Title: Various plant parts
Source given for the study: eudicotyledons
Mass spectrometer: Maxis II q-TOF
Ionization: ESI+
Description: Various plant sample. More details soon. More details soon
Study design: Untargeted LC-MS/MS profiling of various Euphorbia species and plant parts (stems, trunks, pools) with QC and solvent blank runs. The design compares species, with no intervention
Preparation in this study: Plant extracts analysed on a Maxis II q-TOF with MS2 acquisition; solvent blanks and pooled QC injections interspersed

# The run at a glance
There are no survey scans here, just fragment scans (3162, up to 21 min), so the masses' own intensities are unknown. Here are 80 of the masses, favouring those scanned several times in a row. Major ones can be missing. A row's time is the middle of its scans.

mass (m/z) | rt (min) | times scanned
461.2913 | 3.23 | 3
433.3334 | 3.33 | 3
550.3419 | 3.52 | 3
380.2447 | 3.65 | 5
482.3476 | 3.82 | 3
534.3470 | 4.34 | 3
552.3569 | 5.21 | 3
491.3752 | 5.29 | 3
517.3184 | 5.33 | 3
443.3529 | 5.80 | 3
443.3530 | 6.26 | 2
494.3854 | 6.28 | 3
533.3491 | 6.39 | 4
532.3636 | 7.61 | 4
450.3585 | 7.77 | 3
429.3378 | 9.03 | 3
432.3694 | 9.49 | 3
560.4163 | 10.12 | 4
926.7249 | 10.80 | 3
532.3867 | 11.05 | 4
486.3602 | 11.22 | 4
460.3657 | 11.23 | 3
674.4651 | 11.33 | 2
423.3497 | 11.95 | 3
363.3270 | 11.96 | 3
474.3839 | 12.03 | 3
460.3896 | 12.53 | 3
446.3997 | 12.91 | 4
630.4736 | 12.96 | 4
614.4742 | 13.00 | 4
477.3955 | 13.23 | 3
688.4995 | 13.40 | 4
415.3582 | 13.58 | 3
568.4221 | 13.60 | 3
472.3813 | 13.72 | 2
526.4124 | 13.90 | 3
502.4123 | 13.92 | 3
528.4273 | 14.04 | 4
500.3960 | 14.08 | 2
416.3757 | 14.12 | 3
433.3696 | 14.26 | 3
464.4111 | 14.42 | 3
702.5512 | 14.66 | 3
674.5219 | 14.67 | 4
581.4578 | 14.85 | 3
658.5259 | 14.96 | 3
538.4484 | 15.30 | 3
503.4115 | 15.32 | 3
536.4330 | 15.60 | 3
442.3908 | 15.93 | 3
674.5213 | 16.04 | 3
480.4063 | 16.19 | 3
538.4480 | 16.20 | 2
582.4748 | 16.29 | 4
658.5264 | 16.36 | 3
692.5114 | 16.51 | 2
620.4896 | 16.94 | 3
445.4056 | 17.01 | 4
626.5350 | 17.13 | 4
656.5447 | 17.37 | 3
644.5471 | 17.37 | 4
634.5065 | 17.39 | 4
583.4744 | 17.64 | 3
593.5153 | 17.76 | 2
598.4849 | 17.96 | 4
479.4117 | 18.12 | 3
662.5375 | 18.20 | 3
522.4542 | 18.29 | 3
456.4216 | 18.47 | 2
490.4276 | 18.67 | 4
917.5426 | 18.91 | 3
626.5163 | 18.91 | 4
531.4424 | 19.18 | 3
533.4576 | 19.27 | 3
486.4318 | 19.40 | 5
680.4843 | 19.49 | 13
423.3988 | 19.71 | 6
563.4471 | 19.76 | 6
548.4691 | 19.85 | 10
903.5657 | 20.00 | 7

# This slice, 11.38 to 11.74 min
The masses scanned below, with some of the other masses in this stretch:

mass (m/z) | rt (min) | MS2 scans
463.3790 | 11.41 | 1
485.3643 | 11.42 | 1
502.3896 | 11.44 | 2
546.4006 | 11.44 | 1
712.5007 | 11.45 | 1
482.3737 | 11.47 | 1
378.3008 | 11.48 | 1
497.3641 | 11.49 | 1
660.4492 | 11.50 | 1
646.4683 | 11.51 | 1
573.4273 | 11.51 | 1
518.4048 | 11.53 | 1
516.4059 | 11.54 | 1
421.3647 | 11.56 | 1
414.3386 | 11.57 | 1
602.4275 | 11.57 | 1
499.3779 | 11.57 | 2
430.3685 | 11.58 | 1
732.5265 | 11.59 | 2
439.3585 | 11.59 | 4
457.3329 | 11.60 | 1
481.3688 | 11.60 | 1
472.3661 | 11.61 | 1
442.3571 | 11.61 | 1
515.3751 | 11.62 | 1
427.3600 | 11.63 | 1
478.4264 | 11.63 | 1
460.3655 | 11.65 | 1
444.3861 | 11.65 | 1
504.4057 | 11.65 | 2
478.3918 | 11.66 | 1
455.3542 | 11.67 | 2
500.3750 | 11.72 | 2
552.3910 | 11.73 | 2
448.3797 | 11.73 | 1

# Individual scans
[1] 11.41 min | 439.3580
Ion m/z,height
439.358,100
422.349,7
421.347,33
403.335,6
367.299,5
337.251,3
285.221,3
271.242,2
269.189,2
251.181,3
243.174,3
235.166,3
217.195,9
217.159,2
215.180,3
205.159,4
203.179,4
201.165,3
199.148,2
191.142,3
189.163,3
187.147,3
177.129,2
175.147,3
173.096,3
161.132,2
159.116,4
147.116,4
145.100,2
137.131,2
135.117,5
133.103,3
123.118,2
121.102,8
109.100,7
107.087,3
Composition C30H47O2+; not identified further. This scan alone may not settle the call.

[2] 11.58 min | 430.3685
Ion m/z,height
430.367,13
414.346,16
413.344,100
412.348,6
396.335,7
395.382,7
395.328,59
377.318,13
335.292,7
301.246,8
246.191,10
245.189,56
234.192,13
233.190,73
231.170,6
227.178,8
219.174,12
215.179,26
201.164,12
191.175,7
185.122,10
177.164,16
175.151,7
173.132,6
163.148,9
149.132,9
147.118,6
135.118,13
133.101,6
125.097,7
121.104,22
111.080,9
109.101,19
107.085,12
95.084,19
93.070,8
Composition C28H48NO2+; not identified further.

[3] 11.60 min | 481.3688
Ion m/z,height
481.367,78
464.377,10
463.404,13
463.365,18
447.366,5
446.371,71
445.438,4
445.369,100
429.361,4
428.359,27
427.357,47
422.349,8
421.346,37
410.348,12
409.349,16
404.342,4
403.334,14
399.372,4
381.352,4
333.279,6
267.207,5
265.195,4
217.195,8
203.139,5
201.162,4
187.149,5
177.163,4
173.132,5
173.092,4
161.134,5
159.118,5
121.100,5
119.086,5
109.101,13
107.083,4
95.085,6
Composition C32H49O3+; not identified further. This scan alone may not settle the call.

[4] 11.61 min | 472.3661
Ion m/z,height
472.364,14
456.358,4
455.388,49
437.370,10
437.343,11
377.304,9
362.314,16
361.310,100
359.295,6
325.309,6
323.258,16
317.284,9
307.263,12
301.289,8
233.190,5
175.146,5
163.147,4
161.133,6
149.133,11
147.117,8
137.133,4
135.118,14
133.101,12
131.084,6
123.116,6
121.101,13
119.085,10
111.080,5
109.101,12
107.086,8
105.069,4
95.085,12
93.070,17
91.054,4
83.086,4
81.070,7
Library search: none. No confident formula. Fragments with one fitting formula: 119.085 C9H11+, 109.101 C8H13+, 107.086 C8H11+, 95.085 C7H11+, 93.070 C7H9+.

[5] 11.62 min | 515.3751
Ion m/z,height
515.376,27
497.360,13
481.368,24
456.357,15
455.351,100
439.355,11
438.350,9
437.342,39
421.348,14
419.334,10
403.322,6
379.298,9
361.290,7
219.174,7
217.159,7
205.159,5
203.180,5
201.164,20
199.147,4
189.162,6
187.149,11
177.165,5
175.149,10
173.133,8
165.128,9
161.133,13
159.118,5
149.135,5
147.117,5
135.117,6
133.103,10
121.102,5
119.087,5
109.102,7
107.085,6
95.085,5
Composition C32H51O5+; not identified further.

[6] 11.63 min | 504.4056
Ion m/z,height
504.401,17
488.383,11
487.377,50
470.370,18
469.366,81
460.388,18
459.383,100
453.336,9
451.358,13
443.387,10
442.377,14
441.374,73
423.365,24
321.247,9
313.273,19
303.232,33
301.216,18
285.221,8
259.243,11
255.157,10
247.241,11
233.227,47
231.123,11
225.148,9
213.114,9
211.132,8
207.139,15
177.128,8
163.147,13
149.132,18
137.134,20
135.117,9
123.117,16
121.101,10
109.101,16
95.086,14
Composition C31H54NO4+; not identified further.

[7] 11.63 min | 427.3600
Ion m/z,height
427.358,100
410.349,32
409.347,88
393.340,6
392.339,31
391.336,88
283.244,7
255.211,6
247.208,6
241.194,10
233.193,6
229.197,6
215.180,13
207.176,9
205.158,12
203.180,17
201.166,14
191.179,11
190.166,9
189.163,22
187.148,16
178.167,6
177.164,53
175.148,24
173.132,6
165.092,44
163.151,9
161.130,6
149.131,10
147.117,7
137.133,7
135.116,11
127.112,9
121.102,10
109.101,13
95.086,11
Ion formula probably C29H47O2+.

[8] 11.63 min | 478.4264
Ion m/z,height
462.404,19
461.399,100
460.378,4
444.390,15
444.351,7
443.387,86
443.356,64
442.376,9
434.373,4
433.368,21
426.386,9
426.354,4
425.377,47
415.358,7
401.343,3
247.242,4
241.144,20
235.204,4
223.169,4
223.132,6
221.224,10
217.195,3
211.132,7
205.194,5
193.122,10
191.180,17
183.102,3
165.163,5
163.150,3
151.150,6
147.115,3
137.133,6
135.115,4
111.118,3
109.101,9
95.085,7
Ion C30H56NO3+, likely [M+NH4]+ of C30H52O3; structure open.

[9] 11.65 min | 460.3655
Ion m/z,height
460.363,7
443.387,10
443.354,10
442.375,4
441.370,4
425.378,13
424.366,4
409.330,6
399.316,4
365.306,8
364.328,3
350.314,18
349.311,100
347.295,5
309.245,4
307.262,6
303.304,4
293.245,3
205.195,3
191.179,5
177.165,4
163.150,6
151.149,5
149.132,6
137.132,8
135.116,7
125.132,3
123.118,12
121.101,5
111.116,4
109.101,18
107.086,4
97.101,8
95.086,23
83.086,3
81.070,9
Ion C25H50NO6+, likely [M+NH4]+ of C25H46O6; structure open.

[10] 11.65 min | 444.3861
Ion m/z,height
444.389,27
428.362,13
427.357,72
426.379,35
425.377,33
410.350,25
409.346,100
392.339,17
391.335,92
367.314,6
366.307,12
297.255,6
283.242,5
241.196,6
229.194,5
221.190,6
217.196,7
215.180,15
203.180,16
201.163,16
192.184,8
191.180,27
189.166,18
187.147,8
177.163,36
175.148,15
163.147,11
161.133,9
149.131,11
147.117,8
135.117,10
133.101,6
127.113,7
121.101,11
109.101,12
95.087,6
Composition C29H50NO2+; not identified further.

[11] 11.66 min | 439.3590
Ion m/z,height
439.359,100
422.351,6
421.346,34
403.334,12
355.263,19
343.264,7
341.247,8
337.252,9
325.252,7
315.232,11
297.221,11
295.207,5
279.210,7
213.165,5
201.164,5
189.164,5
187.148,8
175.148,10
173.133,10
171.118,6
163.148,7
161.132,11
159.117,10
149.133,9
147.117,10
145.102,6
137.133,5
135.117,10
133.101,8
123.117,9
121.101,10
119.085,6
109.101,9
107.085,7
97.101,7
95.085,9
Ion formula probably C30H47O2+.

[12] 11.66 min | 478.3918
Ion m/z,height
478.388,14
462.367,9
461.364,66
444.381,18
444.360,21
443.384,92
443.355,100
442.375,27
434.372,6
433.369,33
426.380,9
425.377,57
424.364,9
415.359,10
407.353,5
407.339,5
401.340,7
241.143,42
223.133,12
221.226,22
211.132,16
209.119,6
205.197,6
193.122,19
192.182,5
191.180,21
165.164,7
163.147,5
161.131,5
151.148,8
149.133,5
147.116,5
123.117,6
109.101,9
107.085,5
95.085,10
Ion formula probably C29H52NO4+.

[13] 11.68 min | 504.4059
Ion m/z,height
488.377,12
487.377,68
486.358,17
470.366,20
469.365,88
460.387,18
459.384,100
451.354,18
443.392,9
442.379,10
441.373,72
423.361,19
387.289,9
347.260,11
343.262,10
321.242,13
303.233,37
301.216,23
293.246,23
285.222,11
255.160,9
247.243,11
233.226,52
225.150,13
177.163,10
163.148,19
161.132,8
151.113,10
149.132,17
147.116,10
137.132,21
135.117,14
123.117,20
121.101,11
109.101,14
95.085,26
Composition C31H54NO4+; not identified further.

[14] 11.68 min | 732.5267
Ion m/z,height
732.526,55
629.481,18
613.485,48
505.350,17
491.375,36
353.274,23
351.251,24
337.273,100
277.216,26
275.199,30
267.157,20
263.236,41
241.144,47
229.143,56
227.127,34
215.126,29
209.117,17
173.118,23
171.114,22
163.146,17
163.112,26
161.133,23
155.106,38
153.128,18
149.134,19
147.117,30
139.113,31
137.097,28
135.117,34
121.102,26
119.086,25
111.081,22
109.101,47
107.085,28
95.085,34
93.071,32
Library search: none. No confident formula. Fragments with one fitting formula: 139.113 C9H15O+, 137.097 C9H13O+, 109.101 C8H13+, 95.085 C7H11+, 93.071 C7H9+.

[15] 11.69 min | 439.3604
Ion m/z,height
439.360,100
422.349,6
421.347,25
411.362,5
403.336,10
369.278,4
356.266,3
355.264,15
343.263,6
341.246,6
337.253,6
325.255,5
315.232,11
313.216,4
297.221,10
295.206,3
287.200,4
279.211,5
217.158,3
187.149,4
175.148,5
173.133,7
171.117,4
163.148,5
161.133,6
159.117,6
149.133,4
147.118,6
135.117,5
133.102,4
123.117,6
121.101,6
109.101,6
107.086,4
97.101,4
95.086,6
Ion formula probably C30H47O2+.

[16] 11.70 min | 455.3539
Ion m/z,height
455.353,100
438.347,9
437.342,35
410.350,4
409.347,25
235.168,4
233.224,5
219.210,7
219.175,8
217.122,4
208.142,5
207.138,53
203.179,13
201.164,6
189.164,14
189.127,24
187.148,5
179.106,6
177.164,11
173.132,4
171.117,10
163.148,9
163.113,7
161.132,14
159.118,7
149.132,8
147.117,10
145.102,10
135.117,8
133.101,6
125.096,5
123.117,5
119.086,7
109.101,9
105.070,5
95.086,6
Composition C30H47O3+; not identified further.

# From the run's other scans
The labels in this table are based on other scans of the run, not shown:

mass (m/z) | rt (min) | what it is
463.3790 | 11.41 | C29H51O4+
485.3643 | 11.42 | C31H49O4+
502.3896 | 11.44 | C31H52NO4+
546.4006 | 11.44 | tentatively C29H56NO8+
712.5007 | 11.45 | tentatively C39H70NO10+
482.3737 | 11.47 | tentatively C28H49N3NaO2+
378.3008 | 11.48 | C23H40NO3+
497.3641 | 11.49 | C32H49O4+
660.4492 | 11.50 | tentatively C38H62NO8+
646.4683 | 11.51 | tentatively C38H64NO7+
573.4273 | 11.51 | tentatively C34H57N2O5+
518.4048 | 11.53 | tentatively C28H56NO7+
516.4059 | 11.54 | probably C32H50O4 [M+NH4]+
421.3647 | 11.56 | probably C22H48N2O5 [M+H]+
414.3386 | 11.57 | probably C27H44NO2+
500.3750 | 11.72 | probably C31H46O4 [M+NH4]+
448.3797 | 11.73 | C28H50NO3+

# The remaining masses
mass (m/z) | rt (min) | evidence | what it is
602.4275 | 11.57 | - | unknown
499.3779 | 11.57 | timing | probably [M+H]+ of the molecule that gives 516.4059 (C32H50O4)
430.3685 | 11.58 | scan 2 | C28H48NO2+
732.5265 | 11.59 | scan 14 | unknown
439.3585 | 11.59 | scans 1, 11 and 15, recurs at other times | probably C30H47O2+ (perhaps background, or a peak's tail)
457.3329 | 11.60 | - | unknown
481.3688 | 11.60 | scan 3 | probably C32H49O3+
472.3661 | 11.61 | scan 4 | unknown
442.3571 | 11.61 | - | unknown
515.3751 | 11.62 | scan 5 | C32H51O5+
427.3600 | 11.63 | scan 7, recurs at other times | tentatively C29H47O2+ (perhaps background, or a peak's tail)
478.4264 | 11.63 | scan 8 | probably C30H52O3 [M+NH4]+
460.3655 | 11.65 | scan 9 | probably C25H46O6 [M+NH4]+
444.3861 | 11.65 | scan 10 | C29H50NO2+
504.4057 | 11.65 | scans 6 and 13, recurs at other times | C31H54NO4+ (perhaps background, or a peak's tail)
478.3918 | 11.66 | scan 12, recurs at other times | tentatively C29H52NO4+ (perhaps background, or a peak's tail)
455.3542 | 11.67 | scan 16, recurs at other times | C30H47O3+ (perhaps background, or a peak's tail)
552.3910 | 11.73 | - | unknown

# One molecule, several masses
- At 11.54 min, 2 masses probably come from one molecule, C32H50O4: 516.4059 [M+NH4]+ and 499.3779 [M+H]+.